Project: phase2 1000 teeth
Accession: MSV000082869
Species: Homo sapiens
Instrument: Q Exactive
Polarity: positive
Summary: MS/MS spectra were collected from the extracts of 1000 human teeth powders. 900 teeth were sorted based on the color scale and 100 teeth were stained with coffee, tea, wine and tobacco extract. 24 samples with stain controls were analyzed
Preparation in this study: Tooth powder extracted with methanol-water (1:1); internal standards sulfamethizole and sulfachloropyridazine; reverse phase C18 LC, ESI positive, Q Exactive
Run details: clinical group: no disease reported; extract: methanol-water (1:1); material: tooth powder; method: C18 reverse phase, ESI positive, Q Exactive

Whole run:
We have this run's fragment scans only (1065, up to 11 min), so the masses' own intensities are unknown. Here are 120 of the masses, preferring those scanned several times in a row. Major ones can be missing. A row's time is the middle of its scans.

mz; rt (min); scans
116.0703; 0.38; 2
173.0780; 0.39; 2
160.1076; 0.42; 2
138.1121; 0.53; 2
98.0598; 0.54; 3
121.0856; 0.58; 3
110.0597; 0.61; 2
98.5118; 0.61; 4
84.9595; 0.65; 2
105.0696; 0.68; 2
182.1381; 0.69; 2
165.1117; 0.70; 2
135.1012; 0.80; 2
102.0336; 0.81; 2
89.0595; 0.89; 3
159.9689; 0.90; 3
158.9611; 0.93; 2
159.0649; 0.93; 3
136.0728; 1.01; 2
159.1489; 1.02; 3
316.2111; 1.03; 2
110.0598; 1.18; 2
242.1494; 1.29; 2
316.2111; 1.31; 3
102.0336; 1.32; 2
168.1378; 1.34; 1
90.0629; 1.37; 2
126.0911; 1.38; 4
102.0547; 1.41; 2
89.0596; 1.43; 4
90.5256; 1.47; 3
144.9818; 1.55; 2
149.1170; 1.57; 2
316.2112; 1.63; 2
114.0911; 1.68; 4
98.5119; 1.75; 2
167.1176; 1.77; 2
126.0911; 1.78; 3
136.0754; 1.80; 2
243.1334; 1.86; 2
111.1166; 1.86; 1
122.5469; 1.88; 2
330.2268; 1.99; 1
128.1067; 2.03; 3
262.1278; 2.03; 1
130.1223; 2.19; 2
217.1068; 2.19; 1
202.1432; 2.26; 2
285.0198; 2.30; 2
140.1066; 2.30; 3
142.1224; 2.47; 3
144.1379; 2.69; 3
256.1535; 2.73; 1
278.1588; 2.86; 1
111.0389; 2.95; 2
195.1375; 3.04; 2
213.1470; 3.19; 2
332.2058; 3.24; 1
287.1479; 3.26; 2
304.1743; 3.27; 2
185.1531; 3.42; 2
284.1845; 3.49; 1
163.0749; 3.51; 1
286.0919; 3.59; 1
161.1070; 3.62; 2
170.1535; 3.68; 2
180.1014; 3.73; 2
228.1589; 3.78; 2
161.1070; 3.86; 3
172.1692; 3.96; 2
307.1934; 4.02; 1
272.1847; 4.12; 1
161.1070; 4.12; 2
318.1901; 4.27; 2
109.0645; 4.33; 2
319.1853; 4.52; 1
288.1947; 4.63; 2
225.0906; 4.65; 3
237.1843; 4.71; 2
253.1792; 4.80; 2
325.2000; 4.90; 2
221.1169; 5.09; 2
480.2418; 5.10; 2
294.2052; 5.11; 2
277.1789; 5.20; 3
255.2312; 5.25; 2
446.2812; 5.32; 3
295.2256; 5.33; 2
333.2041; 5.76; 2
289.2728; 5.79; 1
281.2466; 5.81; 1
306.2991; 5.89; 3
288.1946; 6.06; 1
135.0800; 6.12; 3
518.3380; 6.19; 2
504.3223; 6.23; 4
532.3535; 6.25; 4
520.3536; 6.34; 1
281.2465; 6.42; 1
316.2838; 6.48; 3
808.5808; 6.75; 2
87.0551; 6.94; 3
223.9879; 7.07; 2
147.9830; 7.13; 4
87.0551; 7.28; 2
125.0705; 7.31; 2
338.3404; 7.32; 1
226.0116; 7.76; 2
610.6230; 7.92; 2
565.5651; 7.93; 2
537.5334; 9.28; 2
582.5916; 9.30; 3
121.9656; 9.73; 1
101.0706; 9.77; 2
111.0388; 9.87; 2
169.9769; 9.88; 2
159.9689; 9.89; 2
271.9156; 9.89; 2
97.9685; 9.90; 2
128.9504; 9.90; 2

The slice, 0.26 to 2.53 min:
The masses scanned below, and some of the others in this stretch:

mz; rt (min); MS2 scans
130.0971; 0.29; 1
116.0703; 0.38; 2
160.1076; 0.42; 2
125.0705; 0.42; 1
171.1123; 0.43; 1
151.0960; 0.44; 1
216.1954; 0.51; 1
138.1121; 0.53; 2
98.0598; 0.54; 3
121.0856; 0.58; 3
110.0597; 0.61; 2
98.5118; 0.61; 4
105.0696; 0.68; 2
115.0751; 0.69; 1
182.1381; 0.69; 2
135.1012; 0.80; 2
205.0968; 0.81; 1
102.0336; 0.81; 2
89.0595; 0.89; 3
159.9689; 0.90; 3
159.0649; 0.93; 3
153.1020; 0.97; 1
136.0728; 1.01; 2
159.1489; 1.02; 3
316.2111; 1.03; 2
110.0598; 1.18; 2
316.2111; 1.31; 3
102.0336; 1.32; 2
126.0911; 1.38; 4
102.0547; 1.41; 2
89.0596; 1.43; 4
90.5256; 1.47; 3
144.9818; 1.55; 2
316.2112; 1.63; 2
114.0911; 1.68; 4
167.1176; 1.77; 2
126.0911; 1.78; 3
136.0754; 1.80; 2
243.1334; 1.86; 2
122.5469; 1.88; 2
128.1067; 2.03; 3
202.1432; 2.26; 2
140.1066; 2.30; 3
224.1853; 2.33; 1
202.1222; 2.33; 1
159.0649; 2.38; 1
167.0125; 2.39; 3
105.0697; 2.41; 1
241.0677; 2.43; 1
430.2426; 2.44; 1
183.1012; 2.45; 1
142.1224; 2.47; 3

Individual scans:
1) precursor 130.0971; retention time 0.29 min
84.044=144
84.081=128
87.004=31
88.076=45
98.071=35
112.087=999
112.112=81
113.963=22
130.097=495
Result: The ion is C5H12N3O+.
Possible structures for C5H11N3O [M+H]+ (probability):
- 4-guanidinobutanal, N=C(N)NCCCC=O, p=0.25
- 2-hydroxypyrrolidine-1-carboximidamide, N=C(N)N1CCCC1O, p=0.09
- CN1C(N)=NCCC1O (in silico), p=0.04
- 2-(4,5-dihydro-1H-imidazol-2-ylamino)ethanol, OCCNC1=NCCN1, p=0.04
- 2-(2-amino-4,5-dihydroimidazol-1-yl)ethanol, NC1=NCCN1CCO, p=0.04
- not listed, p=0.54
Annotated peaks:
- 130.097 precursor
- 112.087 C5H10N3+ (H2O lost)
- 88.076 C4H10NO+ (CH2N2 lost)
- 84.044 C4H6NO+ (CH6N2 lost)

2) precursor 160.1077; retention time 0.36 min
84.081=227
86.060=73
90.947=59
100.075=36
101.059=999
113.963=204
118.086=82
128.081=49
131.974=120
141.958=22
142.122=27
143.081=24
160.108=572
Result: Ion C6H14N3O2+, likely [M+H]+ of C6H13N3O2; structure open.
Possible structures for C6H13N3O2 [M+H]+ (probability):
- Guanidinobutyric acid methyl ester, COC(=O)CCCNC(=N)N, p=0.37
- delta-guanidinovaleric acid, N=C(N)NCCCCC(=O)O, p=0.07
- not listed, p=0.56
Annotated peaks:
- 160.108 precursor
- 128.081 C5H10N3O+ (CH4O lost)
- 118.086 C5H12NO2+ (CH2N2 lost)
- 101.059 C5H9O2+ (CH5N3 lost)
- 86.060 C4H8NO+ (C2H6N2O lost)
- 84.081 C5H10N+ (CH4N2O2 lost)

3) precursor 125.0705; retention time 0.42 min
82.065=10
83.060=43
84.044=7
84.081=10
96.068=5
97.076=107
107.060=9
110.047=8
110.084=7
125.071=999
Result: Ion C6H9N2O+, likely [M+H]+ of C6H8N2O; structure open.
Annotated peaks:
- 125.071 precursor
- 107.060 C6H7N2+ (H2O lost)
- 97.076 C5H9N2+ (CO lost)
- 84.044 C4H6NO+ (C2H3N lost)
- 83.060 C4H7N2+ (C2H2O lost)
- 82.065 C5H8N+ (HNCO lost)

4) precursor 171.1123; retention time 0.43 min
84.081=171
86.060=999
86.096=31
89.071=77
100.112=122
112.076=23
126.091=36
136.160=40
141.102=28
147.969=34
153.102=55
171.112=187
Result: The ion is C8H15N2O2+.
Annotated peaks:
- 171.112 precursor
- 153.102 C8H13N2O+ (H2O lost)
- 100.112 C6H14N+ (C2HNO2 lost)
- 89.071 C3H9N2O+ (C5H6O lost)
- 86.060 C4H8NO+ (C4H7NO lost)
- 84.081 C5H10N+ (C3H5NO2 lost)

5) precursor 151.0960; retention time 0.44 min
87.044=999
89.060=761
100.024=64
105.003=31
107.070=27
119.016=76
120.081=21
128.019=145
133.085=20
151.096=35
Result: The ion is C6H15O4+.
Annotated peaks:
- 151.096 precursor
- 89.060 C4H9O2+ (C2H6O2 lost)
- 87.044 C4H7O2+

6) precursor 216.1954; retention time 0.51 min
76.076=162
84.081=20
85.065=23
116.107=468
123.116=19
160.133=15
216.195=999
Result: The ion is C12H26NO2+.
Annotated peaks:
- 216.195 precursor
- 123.116 C9H15+
- 116.107 C6H14NO+ (C6H12O lost)
- 85.065 C5H9O+ (C7H17NO lost)
- 84.081 C5H10N+ (C7H16O2 lost)
- 76.076 C3H10NO+ (C9H16O lost)

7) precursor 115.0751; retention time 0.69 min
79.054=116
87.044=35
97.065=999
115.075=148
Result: Ion C6H11O2+, likely [M+H]+ of C6H10O2; structure open.
Possible structures for C6H10O2 [M+H]+ (probability):
- 3-hexenoic acid, CCC=CCC(=O)O, p=0.19
- 5-Hexanolide, CC1CCCC(=O)O1, p=0.06
- Hexane-2,5-dione, CC(=O)CCC(C)=O, p=0.06
- 4-Methyl-2-pentenoic acid, CC(C)C=CC(=O)O, p=0.05
- Cyclopentanecarboxylic acid, O=C(O)C1CCCC1, p=0.04
- not listed, p=0.60
Annotated peaks:
- 115.075 precursor
- 97.065 C6H9O+ (H2O lost)
- 79.054 C6H7+ (2 H2O lost)

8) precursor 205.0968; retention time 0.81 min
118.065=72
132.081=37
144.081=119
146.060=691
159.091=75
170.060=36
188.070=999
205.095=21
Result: Tryptophan, C11H12N2O2, [M+H]+, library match (level 2). SMILES NC(Cc1c[nH]c2ccccc12)C(=O)O Could also be O=C(O)CNCc1c[nH]c2ccccc12.
Annotated peaks:
- 205.095 precursor
- 188.070 C11H10NO2+ (NH3 lost)
- 170.060 C11H8NO+ (H2O + NH3 lost)
- 159.091 C10H11N2+ (CH2O2 lost)
- 146.060 C9H8NO+ (C2H5NO lost)
- 144.081 C10H10N+ (CH3NO2 lost)
- 132.081 C9H10N+ (C2H3NO2 lost)
- 118.065 C8H8N+ (C3H5NO2 lost)

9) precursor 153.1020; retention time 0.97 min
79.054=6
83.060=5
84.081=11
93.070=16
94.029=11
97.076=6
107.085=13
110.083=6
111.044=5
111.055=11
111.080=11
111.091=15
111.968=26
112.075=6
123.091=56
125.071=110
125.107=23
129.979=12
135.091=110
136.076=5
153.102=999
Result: The ion is C8H13N2O+.
Annotated peaks:
- 153.102 precursor
- 136.076 C8H10NO+ (NH3 lost)
- 135.091 C8H11N2+ (H2O lost)
- 125.107 C7H13N2+ (CO lost)
- 125.071 C6H9N2O+ (C2H4 lost)
- 123.091 C7H11N2+ (CH2O lost)
- 112.075 C6H10NO+ (C2H3N lost)
- 111.091 C6H11N2+ (C2H2O lost)
- 111.080 C7H11O+ (CH2N2 lost)
- 111.055 C5H7N2O+ (C3H6 lost)
- 97.076 C5H9N2+ (C3H4O lost)
- 94.029 C5H4NO+ (C3H9N lost)
- 93.070 C7H9+ (CH4N2O lost)
- 84.081 C5H10N+ (C3H3NO lost)
- 83.060 C4H7N2+ (C4H6O lost)
- 79.054 C6H7+ (C2H6N2O lost)

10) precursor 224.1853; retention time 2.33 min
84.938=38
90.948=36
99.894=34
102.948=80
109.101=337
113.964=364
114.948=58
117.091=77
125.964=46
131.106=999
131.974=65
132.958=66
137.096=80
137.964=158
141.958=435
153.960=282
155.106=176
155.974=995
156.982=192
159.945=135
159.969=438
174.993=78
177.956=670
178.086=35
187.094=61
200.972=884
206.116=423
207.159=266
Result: The ion is C10H26NO4+. This scan alone may not settle the call.

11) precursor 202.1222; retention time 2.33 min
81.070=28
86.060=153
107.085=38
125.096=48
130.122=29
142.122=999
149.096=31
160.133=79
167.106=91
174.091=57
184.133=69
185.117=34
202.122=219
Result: Best ion formula, uncertain: C13H16NO+.

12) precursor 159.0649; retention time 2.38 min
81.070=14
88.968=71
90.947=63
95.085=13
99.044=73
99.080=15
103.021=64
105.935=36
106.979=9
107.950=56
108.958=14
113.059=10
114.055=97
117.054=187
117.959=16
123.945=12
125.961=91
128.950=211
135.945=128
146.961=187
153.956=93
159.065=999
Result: Reads as inorganic or metal-containing ion.

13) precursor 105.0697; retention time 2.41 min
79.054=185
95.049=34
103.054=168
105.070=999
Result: The ion is C8H9+.

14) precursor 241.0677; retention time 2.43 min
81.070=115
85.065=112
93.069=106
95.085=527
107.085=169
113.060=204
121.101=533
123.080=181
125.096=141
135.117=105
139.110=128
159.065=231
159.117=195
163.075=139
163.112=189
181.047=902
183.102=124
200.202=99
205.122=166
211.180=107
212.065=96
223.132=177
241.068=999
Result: [M+Na]+ of C9H14O6; best candidate, uncertain: triacetin, CC(=O)OCC(COC(C)=O)OC(C)=O. This scan alone may not settle the call.
Possible structures for C9H14O6 [M+Na]+ (probability):
- triacetin, CC(=O)OCC(COC(C)=O)OC(C)=O, p=0.61
- not listed, p=0.39
Annotated peaks:
- 241.068 precursor
- 181.047 C7H10NaO4+ (C2H4O2 lost)
- 159.065 C7H11O4+ (C2H3NaO2 lost)
- 123.080 C8H11O+ (CH3NaO5 lost)
- 113.060 C6H9O2+ (C3H5NaO4 lost)
- 95.085 C7H11+ (C2H3NaO6 lost)
- 93.069 C7H9+ (C2H5NaO6 lost)
- 85.065 C5H9O+ (C4H5NaO5 lost)
- 81.070 C6H9+ (C3H5NaO6 lost)

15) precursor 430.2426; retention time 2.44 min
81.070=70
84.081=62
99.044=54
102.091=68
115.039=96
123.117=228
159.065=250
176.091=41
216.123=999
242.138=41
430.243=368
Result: [M+H]+ of C21H35NO8, probably COC(=O)CCC(=O)OCCN1C(C)(C)CC(OC(=O)CCC(=O)OC)CC1(C)C.
Possible structures for C21H35NO8 [M+H]+ (probability):
- COC(=O)CCC(=O)OCCN1C(C)(C)CC(OC(=O)CCC(=O)OC)CC1(C)C, p=0.78
- not listed, p=0.22
Annotated peaks:
- 430.243 precursor
- 242.138 C12H20NO4+ (C9H16O4 lost)
- 216.123 C10H18NO4+
- 176.091 C7H14NO4+
- 159.065 C7H11O4+ (piece *CCOC(=O)CCC(=O)OC)
- 123.117 C9H15+
- 115.039 C5H7O3+ (piece *C(=O)CCC(=O)OC)
- 102.091 C5H12NO+
- 99.044 C5H7O2+
- 84.081 C5H10N+ tetrahydropyridinium (piperidine type)
- 81.070 C6H9+

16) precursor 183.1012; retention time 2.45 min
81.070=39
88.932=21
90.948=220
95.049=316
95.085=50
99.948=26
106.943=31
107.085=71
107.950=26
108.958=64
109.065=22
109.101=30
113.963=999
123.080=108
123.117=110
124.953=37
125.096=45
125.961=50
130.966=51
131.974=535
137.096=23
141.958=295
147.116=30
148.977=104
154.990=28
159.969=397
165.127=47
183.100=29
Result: Best ion formula, uncertain: C10H15O3+. Possibly formed in the source. Some main peaks are unassigned, so the spectrum may be mixed.

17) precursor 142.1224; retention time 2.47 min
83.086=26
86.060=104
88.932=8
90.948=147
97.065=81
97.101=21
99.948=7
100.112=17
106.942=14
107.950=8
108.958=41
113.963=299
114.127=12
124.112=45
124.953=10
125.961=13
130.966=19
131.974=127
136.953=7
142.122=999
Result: Best ion formula, uncertain: C8H16NO+.

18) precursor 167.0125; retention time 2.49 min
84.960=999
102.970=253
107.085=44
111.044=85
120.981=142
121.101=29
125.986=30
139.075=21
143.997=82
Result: Reads as inorganic or metal-containing ion.

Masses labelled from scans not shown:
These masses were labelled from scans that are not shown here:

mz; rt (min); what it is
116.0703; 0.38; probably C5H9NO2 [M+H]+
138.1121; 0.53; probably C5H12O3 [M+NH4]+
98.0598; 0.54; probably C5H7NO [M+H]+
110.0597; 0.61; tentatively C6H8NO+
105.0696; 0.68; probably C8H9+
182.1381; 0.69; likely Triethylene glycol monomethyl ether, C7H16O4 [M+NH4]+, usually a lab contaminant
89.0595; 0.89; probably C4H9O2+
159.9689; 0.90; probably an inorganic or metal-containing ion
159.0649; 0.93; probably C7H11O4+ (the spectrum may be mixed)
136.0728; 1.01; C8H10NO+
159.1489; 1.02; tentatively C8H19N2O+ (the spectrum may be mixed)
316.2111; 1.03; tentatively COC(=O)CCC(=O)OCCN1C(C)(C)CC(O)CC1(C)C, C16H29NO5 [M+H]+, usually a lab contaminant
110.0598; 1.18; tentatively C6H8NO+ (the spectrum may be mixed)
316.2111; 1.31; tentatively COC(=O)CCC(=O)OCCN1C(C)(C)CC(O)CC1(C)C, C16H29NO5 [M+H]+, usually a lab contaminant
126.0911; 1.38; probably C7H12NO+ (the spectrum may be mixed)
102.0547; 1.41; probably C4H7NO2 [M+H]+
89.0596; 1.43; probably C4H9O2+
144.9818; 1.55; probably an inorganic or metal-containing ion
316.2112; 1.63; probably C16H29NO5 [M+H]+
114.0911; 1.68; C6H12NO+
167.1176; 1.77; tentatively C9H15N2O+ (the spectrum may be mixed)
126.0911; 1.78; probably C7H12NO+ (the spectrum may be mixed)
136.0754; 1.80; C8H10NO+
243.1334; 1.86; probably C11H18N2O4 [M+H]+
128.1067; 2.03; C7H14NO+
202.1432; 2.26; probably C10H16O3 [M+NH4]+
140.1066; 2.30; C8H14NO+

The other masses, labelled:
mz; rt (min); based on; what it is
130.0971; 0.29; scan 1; C5H12N3O+
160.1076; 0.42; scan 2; probably C6H13N3O2 [M+H]+
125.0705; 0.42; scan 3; probably C6H8N2O [M+H]+
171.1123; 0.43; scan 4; C8H15N2O2+
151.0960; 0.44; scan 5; C6H15O4+
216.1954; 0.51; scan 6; C12H26NO2+
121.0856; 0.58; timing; probably [M+H]+ of the molecule that gives 138.1121 (C5H12O3)
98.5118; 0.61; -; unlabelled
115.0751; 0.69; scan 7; probably C6H10O2 [M+H]+
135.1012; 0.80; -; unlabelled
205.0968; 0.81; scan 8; putatively Tryptophan or an isomer, C11H12N2O2 [M+H]+
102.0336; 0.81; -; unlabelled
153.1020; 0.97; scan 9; C8H13N2O+
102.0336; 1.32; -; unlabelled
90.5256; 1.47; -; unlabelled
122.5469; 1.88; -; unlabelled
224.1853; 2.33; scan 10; probably C10H26NO4+
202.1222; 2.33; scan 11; tentatively C13H16NO+
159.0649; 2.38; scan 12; probably an inorganic or metal-containing ion
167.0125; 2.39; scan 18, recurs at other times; probably an inorganic or metal-containing ion (perhaps background, or a peak's tail)
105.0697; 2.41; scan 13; probably C8H9+
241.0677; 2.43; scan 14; tentatively triacetin, C9H14O6 [M+Na]+
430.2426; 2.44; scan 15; likely COC(=O)CCC(=O)OCCN1C(C)(C)CC(OC(=O)CCC(=O)OC)CC1(C)C, C21H35NO8 [M+H]+, usually a lab contaminant
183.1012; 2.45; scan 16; tentatively C10H15O3+ (the spectrum may be mixed)
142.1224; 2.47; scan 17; tentatively C8H16NO+

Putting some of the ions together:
- At 0.53 min, 2 masses probably come from one molecule, C5H12O3: 138.1121 [M+NH4]+ and 121.0856 [M+H]+.